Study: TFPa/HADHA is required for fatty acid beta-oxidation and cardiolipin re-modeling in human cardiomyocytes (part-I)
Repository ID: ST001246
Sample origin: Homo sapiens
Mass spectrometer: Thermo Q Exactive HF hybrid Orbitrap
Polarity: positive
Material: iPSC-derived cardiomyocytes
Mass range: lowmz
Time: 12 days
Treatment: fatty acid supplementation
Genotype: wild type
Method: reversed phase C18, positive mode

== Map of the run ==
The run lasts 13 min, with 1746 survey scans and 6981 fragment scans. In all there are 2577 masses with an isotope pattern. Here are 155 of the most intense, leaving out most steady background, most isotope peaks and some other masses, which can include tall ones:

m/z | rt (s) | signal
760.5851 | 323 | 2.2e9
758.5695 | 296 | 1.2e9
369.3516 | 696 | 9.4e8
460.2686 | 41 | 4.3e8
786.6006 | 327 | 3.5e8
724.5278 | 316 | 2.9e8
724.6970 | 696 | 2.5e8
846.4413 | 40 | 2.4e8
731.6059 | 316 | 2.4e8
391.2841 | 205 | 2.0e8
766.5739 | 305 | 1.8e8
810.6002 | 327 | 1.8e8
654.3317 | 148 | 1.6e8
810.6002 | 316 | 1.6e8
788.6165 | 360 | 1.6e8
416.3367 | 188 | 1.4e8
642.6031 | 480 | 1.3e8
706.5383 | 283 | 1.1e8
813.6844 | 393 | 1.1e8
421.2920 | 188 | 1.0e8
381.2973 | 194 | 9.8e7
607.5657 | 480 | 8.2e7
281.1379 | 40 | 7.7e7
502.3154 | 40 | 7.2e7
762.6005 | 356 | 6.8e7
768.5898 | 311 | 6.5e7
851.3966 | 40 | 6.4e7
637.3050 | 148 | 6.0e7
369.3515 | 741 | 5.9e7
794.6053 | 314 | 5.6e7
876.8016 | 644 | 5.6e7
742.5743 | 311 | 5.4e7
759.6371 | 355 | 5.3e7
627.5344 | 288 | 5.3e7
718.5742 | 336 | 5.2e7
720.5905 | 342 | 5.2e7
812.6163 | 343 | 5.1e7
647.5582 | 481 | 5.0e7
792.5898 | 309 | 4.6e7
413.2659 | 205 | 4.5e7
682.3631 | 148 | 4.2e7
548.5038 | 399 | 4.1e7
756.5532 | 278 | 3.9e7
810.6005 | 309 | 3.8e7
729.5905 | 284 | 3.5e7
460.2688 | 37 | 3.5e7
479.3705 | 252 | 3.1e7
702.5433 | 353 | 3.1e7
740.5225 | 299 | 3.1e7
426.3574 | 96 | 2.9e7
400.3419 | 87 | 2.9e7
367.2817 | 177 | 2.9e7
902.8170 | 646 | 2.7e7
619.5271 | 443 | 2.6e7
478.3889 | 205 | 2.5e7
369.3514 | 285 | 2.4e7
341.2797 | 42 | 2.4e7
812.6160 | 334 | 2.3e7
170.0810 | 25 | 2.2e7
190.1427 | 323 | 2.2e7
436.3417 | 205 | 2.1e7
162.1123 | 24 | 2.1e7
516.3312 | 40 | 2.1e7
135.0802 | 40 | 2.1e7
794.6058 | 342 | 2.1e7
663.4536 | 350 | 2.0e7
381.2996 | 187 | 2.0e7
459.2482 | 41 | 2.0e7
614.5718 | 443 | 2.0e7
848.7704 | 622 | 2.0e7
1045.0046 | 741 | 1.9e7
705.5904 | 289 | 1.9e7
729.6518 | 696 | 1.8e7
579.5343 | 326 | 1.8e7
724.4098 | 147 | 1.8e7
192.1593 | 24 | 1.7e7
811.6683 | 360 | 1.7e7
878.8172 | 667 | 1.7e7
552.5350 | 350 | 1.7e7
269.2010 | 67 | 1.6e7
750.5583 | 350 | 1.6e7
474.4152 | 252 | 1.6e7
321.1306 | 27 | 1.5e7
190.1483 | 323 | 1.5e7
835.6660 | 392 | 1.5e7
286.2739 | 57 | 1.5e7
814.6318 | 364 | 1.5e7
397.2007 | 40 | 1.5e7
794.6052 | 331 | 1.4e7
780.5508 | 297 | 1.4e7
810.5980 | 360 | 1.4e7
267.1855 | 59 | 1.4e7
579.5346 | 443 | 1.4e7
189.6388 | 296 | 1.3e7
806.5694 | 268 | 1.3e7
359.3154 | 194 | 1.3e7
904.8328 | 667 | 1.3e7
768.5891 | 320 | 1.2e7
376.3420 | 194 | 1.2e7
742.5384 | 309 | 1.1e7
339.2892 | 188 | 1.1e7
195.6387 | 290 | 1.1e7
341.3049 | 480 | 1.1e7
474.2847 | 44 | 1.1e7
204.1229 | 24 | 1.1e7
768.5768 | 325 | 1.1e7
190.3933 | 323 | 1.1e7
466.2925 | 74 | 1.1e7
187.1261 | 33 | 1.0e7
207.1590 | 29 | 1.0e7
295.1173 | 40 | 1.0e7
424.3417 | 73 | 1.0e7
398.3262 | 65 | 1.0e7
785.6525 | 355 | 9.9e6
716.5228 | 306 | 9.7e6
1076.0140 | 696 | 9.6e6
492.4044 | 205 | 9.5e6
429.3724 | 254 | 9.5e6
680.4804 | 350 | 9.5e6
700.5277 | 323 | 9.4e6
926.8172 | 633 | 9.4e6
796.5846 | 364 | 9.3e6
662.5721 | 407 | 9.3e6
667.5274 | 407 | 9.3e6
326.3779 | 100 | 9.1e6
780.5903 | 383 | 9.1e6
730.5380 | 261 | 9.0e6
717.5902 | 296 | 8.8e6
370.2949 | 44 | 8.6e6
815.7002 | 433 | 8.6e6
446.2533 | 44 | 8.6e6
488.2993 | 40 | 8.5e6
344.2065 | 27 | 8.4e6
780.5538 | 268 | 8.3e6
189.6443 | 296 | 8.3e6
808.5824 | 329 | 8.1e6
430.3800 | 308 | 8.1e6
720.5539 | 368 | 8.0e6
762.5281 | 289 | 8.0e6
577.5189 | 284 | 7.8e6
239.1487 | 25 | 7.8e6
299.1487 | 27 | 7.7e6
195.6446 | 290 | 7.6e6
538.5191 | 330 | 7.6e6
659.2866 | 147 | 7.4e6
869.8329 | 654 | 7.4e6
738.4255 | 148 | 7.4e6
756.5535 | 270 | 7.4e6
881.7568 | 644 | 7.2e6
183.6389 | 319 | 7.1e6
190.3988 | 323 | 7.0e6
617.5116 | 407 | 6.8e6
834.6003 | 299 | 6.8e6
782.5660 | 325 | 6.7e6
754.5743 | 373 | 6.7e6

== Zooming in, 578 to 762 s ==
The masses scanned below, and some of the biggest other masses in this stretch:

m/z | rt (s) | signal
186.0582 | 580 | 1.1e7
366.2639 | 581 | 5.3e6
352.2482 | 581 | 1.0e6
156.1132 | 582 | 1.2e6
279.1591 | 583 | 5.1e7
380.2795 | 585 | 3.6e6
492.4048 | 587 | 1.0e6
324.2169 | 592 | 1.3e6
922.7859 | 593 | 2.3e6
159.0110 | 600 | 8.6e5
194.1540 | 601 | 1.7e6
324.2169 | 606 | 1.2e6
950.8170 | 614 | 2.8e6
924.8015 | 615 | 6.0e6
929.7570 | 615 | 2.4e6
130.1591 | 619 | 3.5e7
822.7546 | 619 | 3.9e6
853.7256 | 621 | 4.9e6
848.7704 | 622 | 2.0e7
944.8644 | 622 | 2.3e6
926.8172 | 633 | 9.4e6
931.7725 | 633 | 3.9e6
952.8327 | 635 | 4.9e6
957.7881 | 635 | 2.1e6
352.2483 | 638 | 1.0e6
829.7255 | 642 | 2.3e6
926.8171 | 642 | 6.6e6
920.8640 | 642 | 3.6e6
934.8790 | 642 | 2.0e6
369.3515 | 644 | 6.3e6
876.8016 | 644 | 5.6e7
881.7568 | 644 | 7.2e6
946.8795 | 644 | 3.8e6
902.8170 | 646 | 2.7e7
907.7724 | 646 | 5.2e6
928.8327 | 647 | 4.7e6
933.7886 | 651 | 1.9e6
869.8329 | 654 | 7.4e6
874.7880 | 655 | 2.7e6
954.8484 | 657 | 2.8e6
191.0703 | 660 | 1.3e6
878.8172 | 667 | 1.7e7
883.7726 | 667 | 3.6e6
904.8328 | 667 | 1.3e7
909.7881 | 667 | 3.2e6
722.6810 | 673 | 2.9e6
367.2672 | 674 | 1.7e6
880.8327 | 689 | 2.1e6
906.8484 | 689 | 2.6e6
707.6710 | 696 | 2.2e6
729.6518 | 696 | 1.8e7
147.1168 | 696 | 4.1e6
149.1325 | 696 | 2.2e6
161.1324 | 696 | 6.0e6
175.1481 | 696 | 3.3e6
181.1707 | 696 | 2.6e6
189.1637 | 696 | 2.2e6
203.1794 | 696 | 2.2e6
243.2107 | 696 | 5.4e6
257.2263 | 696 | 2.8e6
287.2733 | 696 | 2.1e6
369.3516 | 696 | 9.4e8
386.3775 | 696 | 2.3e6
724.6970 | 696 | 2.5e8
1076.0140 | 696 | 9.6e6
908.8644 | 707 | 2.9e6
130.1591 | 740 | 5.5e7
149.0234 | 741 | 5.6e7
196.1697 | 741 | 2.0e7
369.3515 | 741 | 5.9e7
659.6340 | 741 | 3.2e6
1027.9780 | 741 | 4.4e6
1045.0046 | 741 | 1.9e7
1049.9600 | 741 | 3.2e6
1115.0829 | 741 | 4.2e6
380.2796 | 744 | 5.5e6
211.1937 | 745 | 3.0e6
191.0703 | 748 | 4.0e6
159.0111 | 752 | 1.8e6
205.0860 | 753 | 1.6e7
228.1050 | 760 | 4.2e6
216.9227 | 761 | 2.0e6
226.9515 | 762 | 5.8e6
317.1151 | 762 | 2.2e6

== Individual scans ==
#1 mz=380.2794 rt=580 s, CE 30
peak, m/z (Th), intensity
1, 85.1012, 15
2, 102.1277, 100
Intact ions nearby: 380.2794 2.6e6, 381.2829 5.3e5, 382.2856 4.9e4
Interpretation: Ion formula probably C22H38NO4+.
Assigned peaks:
- 85.1012 = C6H13+
- 102.1277 = C6H16N+

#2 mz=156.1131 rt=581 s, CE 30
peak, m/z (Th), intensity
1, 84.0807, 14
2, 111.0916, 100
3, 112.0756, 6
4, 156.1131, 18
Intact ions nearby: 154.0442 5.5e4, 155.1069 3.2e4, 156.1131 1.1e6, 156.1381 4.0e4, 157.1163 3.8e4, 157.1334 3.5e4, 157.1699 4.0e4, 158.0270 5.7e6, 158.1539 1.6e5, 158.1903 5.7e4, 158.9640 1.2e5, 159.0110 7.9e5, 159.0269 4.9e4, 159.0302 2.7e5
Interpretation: C7H14N3O+; most likely C7H13N3O as [M+H]+. No structure assigned. Class: Carboxylic acids and derivatives.
Assigned peaks:
- 84.0807 = C5H10N+ (C2H4N2O lost)
- 111.0916 = C6H11N2+ (CH3NO lost)
- 112.0756 = C6H10NO+ (CH4N2 lost)
- 156.1131 = C7H14N3O+ precursor

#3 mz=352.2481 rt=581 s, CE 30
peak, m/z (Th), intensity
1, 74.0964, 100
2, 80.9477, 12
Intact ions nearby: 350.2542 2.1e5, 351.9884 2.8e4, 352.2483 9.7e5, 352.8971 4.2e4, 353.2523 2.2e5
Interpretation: Ion formula probably C20H34NO4+. This scan alone may not settle the call.
Assigned peaks:
- 74.0964 = C4H12N+

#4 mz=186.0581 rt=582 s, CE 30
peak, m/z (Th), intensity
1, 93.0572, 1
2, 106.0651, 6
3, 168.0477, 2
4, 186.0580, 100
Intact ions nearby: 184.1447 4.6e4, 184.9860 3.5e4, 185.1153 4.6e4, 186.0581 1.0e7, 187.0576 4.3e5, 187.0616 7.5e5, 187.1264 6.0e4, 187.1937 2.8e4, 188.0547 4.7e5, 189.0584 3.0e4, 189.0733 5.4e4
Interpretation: Ion formula probably C8H12NO2S+. This spectrum alone may not be enough to confirm it.
Assigned peaks:
- 93.0572 = C6H7N+•
- 106.0651 = C7H8N+ (CH4O2S lost)
- 168.0477 = C8H10NOS+ (H2O lost)
- 186.0580 = C8H12NO2S+ precursor

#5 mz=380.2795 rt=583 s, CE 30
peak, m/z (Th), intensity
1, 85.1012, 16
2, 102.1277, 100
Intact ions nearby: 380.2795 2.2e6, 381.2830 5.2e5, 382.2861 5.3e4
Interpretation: Ion formula probably C22H38NO4+.
Assigned peaks:
- 85.1012 = C6H13+
- 102.1277 = C6H16N+

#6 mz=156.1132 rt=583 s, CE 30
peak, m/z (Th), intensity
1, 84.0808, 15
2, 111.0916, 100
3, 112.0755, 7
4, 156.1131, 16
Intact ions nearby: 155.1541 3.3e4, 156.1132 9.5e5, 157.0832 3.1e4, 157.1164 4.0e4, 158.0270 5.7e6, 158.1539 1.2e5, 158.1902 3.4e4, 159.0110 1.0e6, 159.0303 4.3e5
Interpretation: C7H14N3O+; most likely C7H13N3O as [M+H]+. No structure assigned. Class: Carboxylic acids and derivatives.
Assigned peaks:
- 84.0808 = C5H10N+ (C2H4N2O lost)
- 111.0916 = C6H11N2+ (CH3NO lost)
- 112.0755 = C6H10NO+ (CH4N2 lost)
- 156.1131 = C7H14N3O+ precursor

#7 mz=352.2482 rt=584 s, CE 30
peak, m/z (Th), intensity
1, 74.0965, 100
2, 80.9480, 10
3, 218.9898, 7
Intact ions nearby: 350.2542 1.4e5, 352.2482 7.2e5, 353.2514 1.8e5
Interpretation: Ion formula probably C20H34NO4+.
Assigned peaks:
- 74.0965 = C4H12N+

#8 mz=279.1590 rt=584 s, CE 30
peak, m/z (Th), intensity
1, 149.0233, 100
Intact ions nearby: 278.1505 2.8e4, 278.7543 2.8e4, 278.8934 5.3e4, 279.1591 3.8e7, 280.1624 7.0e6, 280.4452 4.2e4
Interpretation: [M+H]+ of C16H22O4; a weak lead is Dibutyl phthalate, CCCCOC(=O)c1ccccc1C(=O)OCCCC or something close to it. Class: Benzene and substituted derivatives.
Chance of each structure for C16H22O4 [M+H]+:
- Dibutyl phthalate, CCCCOC(=O)c1ccccc1C(=O)OCCCC 44%
- Diisobutyl phthalate, CC(C)COC(=O)c1ccccc1C(=O)OCC(C)C 6%
- Octyl hydrogen phthalate, CCCCCCCCOC(=O)c1ccccc1C(=O)O 5%
- something else 45%
Assigned peaks:
- 149.0233 = C8H5O3+ (C8H18O lost)

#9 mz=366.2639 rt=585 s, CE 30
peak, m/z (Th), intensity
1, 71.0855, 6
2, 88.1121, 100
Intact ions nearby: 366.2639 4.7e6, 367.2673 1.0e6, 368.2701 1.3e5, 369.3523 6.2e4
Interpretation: Ion formula probably C21H36NO4+.
Assigned peaks:
- 71.0855 = C5H11+
- 88.1121 = C5H14N+

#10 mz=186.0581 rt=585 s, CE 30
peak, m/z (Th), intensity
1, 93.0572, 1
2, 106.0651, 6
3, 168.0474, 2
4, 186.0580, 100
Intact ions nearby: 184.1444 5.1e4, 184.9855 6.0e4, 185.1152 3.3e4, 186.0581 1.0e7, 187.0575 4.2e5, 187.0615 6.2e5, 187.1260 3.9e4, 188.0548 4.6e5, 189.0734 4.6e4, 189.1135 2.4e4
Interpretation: Ion formula probably C8H12NO2S+. This spectrum alone may not be enough to confirm it.
Assigned peaks:
- 93.0572 = C6H7N+•
- 106.0651 = C7H8N+ (CH4O2S lost)
- 168.0474 = C8H10NOS+ (H2O lost)
- 186.0580 = C8H12NO2S+ precursor

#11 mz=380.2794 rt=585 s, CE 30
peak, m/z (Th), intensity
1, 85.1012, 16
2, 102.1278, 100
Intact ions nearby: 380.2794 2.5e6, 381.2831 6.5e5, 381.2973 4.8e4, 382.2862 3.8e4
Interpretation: Ion formula probably C22H38NO4+.
Assigned peaks:
- 85.1012 = C6H13+
- 102.1278 = C6H16N+

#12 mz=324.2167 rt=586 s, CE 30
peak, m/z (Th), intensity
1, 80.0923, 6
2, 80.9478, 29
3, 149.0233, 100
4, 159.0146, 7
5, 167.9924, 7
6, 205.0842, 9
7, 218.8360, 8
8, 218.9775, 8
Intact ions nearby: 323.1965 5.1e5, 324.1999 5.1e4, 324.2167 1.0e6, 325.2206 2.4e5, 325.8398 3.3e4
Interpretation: Ion formula C18H30NO4+; adduct and structure open. This scan alone may not settle the call.
Assigned peaks:
- 149.0233 = C8H5O3+

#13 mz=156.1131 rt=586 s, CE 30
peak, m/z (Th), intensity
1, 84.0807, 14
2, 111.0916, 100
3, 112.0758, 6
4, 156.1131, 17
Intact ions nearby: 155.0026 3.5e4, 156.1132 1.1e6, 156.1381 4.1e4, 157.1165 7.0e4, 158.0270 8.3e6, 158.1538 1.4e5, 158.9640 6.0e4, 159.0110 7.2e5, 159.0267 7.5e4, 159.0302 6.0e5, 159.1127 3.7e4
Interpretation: C7H14N3O+; most likely C7H13N3O as [M+H]+. No structure assigned. Class: Carboxylic acids and derivatives.
Assigned peaks:
- 84.0807 = C5H10N+ (C2H4N2O lost)
- 111.0916 = C6H11N2+ (CH3NO lost)
- 112.0758 = C6H10NO+ (CH4N2 lost)
- 156.1131 = C7H14N3O+ precursor

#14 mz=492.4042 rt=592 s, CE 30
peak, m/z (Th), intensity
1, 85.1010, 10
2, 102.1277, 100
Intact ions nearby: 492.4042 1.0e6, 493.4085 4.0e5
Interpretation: Ion formula probably C30H54NO4+. This scan alone may not settle the call.
Assigned peaks:
- 85.1010 = C6H13+
- 102.1277 = C6H16N+

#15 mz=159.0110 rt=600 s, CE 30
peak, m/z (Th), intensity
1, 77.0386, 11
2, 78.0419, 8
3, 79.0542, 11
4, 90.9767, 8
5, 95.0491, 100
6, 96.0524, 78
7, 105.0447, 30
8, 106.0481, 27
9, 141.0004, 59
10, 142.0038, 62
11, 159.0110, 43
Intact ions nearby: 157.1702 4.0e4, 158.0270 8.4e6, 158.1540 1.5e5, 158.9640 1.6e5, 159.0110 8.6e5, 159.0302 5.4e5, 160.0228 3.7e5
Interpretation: Best structure, with high confidence: Benzenesulfonic acid, O=S(=O)(O)c1ccccc1 (C6H6O3S, [M+H]+).

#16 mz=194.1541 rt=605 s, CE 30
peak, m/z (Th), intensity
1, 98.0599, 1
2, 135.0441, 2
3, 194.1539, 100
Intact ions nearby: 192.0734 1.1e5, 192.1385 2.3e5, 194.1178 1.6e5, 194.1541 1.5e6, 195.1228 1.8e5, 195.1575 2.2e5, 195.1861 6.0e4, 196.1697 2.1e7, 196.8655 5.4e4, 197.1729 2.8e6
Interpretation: Ion formula probably C12H20NO+.

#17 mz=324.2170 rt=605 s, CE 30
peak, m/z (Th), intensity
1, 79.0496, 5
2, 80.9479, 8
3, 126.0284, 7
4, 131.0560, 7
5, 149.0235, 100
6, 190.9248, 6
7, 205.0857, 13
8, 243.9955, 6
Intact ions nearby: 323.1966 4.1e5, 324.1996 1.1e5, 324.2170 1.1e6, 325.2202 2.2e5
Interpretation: C18H30NO4+; most likely C18H26O4 as [M+NH4]+. No structure assigned. Class: Benzene and substituted derivatives. This scan alone may not settle the call.
Assigned peaks:
- 149.0235 = C8H5O3+

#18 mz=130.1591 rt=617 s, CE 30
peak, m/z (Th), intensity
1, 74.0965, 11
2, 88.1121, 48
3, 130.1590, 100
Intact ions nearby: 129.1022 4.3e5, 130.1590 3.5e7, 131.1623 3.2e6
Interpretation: Ion formula C8H20N+; adduct and structure open.
Assigned peaks:
- 74.0965 = C4H12N+ (C4H8 lost)
- 88.1121 = C5H14N+ (C3H6 lost)
- 130.1590 = C8H20N+ precursor

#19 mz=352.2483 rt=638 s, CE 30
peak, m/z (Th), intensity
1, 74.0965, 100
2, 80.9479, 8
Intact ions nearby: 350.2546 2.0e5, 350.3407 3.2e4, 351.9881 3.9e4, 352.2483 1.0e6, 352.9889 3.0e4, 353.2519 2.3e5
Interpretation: Ion formula probably C20H34NO4+. This scan alone may not settle the call.
Assigned peaks:
- 74.0965 = C4H12N+

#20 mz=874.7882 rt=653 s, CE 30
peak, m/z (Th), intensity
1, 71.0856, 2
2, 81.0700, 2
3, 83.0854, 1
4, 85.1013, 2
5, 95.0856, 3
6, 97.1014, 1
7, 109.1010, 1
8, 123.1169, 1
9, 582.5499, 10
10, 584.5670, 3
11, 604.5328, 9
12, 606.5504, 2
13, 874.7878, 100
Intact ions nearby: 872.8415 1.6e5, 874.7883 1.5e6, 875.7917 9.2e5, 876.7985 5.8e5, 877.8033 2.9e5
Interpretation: Low-mass fragments fit 123.1169 C9H15+, 109.1010 C8H13+, 97.1014 C7H13+, 95.0856 C7H11+, 85.1013 C6H13+, 83.0854 C6H11+, 81.0700 C6H9+, 71.0856 C5H11+.

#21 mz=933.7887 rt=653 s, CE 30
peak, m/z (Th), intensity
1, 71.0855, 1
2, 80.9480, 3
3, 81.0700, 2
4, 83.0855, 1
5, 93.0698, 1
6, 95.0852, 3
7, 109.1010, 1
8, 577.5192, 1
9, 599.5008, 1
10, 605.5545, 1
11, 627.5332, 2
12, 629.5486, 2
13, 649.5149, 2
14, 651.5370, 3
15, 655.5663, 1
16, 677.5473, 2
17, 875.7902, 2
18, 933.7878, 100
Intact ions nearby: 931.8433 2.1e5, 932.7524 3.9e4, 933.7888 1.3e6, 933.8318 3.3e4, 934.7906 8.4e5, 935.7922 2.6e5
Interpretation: Ion formula C59H106NaO6+; adduct and structure open. Class: Glycerolipids.
Assigned peaks:
- 71.0855 = C5H11+
- 81.0700 = C6H9+
- 83.0855 = C6H11+
- 93.0698 = C7H9+
- 95.0852 = C7H11+
- 109.1010 = C8H13+
- 577.5192 = C37H69O4+
- 599.5008 = C37H68NaO4+
- 649.5149 = C41H70NaO4+
- 655.5663 = C43H75O4+
- 677.5473 = C43H74NaO4+
- 933.7878 = C59H106NaO6+ precursor

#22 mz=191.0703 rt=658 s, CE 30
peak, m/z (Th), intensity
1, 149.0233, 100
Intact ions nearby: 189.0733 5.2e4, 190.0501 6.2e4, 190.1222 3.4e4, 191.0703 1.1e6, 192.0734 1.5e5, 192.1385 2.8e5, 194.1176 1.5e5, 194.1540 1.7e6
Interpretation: Ion formula C11H11O3+; adduct and structure open.
Chance of each structure for C11H12O4 [M+H-H2O]+:
- 2-propoxycarbonylbenzoic acid, CCCOC(=O)c1ccccc1C(=O)O 40%
- something else 60%
Assigned peaks:
- 149.0233 = C8H5O3+ (C3H6 lost)

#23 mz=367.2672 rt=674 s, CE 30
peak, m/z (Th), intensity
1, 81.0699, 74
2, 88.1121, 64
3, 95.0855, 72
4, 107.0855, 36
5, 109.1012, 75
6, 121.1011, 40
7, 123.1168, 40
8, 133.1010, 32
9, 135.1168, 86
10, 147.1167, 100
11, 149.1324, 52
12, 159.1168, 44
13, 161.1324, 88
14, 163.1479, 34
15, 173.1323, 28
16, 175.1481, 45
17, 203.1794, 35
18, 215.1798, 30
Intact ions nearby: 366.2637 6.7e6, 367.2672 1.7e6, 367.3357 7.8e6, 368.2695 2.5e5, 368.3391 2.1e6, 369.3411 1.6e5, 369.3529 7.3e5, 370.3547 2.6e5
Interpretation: Ion formula probably C21H36NO4+. The selected precursor is its M+1 isotope peak. The spectrum may be mixed.

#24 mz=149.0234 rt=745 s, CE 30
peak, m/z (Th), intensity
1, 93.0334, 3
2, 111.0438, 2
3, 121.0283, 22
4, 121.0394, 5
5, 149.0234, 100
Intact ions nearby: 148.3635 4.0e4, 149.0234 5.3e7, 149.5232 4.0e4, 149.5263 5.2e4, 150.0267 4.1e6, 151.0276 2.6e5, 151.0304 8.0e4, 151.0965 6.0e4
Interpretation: Ion formula C8H5O3+; adduct and structure open.
Assigned peaks:
- 93.0334 = C6H5O+ (C2O2 lost)
- 121.0283 = C7H5O2+ (CO lost)
- 149.0234 = C8H5O3+ precursor

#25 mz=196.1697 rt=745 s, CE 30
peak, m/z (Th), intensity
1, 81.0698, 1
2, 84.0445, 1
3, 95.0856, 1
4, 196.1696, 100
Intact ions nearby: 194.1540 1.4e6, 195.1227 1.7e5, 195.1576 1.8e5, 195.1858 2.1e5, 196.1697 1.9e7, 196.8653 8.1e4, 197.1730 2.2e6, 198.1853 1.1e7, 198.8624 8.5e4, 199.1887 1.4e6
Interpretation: Ion formula C12H22NO+; adduct and structure open.
Assigned peaks:
- 81.0698 = C6H9+ (C6H13NO lost)
- 84.0445 = C4H6NO+ (C8H16 lost)
- 95.0856 = C7H11+ (C5H11NO lost)
- 196.1696 = C12H22NO+ precursor

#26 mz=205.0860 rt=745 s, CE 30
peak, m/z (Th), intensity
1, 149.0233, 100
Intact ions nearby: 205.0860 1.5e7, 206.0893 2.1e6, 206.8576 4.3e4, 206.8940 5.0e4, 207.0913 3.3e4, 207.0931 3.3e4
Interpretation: Ion formula C12H13O3+; adduct and structure open.
Assigned peaks:
- 149.0233 = C8H5O3+ (C4H8 lost)

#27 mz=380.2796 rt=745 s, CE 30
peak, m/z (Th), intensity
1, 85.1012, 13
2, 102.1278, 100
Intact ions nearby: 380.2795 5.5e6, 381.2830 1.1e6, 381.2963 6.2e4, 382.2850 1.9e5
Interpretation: Ion formula C22H38NO4+; adduct and structure open.
Assigned peaks:
- 85.1012 = C6H13+
- 102.1278 = C6H16N+

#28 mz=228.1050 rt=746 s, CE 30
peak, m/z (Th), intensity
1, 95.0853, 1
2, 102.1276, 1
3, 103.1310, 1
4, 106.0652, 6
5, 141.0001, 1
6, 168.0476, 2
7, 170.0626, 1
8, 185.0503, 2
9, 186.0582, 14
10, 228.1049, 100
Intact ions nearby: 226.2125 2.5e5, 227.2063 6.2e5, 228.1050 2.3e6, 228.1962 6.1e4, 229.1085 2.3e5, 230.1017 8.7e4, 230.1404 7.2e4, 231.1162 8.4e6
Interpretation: Ion C11H18NO2S+; neutral C11H17NO2S, RDBE 4; structure open.
Assigned peaks:
- 95.0853 = C7H11+ (C4H7NO2S lost)
- 106.0652 = C7H8N+ (C4H10O2S lost)
- 141.0001 = C6H5O2S+ (C5H13N lost)
- 168.0476 = C8H10NOS+ (C3H8O lost)
- 170.0626 = C8H12NOS+ (C3H6O lost)
- 185.0503 = C8H11NO2S+•
- 186.0582 = C8H12NO2S+ (C3H6 lost)
- 228.1049 = C11H18NO2S+ precursor

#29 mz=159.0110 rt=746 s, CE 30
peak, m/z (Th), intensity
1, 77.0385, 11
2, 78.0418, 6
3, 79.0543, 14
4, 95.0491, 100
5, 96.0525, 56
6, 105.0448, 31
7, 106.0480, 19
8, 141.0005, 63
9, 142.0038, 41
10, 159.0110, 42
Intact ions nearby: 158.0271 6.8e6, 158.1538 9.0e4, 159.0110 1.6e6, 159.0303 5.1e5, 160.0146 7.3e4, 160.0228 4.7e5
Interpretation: Best structure, with high confidence: Benzenesulfonic acid, O=S(=O)(O)c1ccccc1 (C6H6O3S, [M+H]+). Class: Benzene and substituted derivatives.
Chance of each structure for C6H6O3S [M+H]+:
- Benzenesulfonic acid, O=S(=O)(O)c1ccccc1 96%
- something else 4%
Assigned peaks:
- 77.0385 = C6H5+ phenyl
- 79.0543 = C6H7+ (piece *c1ccccc1)
- 95.0491 = C6H7O+ (O2S lost)
- 141.0005 = C6H5O2S+ (H2O lost)
- 159.0110 = C6H7O3S+ precursor

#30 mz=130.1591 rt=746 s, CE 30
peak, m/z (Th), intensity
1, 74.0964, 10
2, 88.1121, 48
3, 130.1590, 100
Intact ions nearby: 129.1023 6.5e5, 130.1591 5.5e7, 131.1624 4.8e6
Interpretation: Ion formula C8H20N+; adduct and structure open. Class: Organonitrogen compounds.
Assigned peaks:
- 74.0964 = C4H12N+ (C4H8 lost)
- 88.1121 = C5H14N+ (C3H6 lost)
- 130.1590 = C8H20N+ precursor

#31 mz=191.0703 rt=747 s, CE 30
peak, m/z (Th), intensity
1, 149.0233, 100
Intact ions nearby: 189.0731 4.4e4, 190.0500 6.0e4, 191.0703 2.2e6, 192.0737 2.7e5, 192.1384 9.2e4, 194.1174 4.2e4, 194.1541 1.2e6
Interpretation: Ion formula C11H11O3+; adduct and structure open.
Chance of each structure for C11H12O4 [M+H-H2O]+:
- 2-propoxycarbonylbenzoic acid, CCCOC(=O)c1ccccc1C(=O)O 40%
- something else 60%
Assigned peaks:
- 149.0233 = C8H5O3+ (C3H6 lost)

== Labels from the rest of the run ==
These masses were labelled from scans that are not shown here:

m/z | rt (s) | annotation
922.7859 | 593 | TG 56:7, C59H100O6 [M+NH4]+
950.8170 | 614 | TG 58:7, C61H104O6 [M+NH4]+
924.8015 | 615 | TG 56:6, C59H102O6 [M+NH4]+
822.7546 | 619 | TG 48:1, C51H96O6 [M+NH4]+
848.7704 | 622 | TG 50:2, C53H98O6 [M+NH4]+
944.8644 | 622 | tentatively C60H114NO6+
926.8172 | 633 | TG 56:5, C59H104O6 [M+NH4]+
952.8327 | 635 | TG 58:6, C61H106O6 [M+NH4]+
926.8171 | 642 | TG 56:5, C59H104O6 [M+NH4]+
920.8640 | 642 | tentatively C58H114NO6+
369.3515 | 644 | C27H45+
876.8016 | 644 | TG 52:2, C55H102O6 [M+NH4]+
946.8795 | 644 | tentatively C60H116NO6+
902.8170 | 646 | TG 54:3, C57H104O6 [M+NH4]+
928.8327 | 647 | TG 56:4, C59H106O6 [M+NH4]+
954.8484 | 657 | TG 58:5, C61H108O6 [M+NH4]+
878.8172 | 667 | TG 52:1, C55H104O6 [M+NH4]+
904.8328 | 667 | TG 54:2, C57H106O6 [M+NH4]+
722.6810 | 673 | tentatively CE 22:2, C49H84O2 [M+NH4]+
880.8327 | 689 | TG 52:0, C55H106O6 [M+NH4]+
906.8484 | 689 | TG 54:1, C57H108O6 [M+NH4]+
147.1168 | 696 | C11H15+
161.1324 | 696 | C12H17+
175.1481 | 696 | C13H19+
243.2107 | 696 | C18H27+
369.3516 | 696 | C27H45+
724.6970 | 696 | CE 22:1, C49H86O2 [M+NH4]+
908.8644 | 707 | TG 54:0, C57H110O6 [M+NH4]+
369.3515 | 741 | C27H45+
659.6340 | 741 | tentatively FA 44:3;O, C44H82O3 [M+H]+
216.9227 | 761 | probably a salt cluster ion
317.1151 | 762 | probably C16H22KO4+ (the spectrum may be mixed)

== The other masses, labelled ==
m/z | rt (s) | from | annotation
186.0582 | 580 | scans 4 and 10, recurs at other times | tentatively C8H12NO2S+ (perhaps background, or a peak's tail)
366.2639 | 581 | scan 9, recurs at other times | tentatively C21H36NO4+ (perhaps background, or a peak's tail)
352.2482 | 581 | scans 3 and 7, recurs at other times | tentatively C20H34NO4+ (perhaps background, or a peak's tail)
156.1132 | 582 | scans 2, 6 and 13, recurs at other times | probably C7H13N3O [M+H]+ (perhaps background, or a peak's tail)
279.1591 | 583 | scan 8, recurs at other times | tentatively Dibutyl phthalate or an isomer, C16H22O4 [M+H]+, usually a lab contaminant (perhaps background, or a peak's tail)
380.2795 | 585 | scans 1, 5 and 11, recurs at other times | tentatively C22H38NO4+ (perhaps background, or a peak's tail)
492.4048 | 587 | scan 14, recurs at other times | tentatively C30H54NO4+ (perhaps background, or a peak's tail)
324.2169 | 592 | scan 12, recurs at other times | probably C18H30NO4+ (perhaps background, or a peak's tail)
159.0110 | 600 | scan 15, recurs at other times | likely Benzenesulfonic acid, C6H6O3S [M+H]+, usually a lab contaminant (perhaps background, or a peak's tail)
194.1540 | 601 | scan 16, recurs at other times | tentatively C12H20NO+ (perhaps background, or a peak's tail)
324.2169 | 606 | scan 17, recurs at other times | probably C18H26O4 [M+NH4]+ (perhaps background, or a peak's tail)
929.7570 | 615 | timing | probably [M+Na]+ of the molecule that gives 924.8015 (TG 56:6)
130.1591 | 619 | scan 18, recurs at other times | C8H20N+ (perhaps background, or a peak's tail)
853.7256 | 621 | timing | probably [M+Na]+ of the molecule that gives 848.7704 (TG 50:2)
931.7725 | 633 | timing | probably [M+Na]+ of the molecule that gives 926.8172 (TG 56:5)
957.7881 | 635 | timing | probably [M+Na]+ of the molecule that gives 952.8327 (TG 58:6)
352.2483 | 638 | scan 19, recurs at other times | tentatively C20H34NO4+ (perhaps background, or a peak's tail)
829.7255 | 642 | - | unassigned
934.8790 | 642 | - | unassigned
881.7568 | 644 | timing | probably [M+Na]+ of the molecule that gives 876.8016 (TG 52:2)
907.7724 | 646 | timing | probably [M+Na]+ of the molecule that gives 902.8170 (TG 54:3)
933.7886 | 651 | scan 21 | C59H106NaO6+
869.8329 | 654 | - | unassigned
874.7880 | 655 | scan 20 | unassigned
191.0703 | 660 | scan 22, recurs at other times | C11H11O3+ (perhaps background, or a peak's tail)
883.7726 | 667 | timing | probably [M+Na]+ of the molecule that gives 878.8172 (TG 52:1)
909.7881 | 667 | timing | probably [M+Na]+ of the molecule that gives 904.8328 (TG 54:2)
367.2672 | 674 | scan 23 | perhaps an isotope peak of C21H36NO4+
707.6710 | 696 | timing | probably [M+H]+ of the molecule that gives 724.6970 (CE 22:1)
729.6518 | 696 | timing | probably [M+Na]+ of the molecule that gives 724.6970 (CE 22:1)
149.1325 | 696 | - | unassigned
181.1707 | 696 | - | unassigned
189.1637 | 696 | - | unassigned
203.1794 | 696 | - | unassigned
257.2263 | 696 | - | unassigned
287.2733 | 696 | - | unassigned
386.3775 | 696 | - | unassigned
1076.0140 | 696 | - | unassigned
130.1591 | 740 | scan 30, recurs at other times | C8H20N+ (perhaps background, or a peak's tail)
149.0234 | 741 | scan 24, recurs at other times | C8H5O3+ (perhaps background, or a peak's tail)
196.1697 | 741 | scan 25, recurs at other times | C12H22NO+ (perhaps background, or a peak's tail)
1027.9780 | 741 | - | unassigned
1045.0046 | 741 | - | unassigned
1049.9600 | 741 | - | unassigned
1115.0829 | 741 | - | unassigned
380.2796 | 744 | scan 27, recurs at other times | C22H38NO4+ (perhaps background, or a peak's tail)
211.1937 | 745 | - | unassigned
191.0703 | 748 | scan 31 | C11H11O3+
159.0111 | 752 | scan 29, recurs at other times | Benzenesulfonic acid, C6H6O3S [M+H]+, usually a lab contaminant (perhaps background, or a peak's tail)
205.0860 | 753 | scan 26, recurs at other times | C12H13O3+ (perhaps background, or a peak's tail)
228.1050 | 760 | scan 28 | C11H18NO2S+
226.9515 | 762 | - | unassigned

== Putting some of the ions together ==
- At 615 s, 2 masses probably come from one molecule, TG 56:6 (C59H102O6): 924.8015 [M+NH4]+ and 929.7570 [M+Na]+.
- At 622 s, 2 masses probably come from one molecule, TG 50:2 (C53H98O6): 848.7704 [M+NH4]+ and 853.7256 [M+Na]+.
- At 633 s, 2 masses probably come from one molecule, TG 56:5 (C59H104O6): 926.8172 [M+NH4]+ and 931.7725 [M+Na]+.
- At 635 s, 2 masses probably come from one molecule, TG 58:6 (C61H106O6): 952.8327 [M+NH4]+ and 957.7881 [M+Na]+.
- At 644 s, 2 masses probably come from one molecule, TG 52:2 (C55H102O6): 876.8016 [M+NH4]+ and 881.7568 [M+Na]+.
- At 646 s, 2 masses probably come from one molecule, TG 54:3 (C57H104O6): 902.8170 [M+NH4]+ and 907.7724 [M+Na]+.
- At 667 s, 2 masses probably come from one molecule, TG 52:1 (C55H104O6): 878.8172 [M+NH4]+ and 883.7726 [M+Na]+.
- At 667 s, 2 masses probably come from one molecule, TG 54:2 (C57H106O6): 904.8328 [M+NH4]+ and 909.7881 [M+Na]+.
- At 696 s, 3 masses probably come from one molecule, CE 22:1 (C49H86O2): 724.6970 [M+NH4]+, 707.6710 [M+H]+ and 729.6518 [M+Na]+.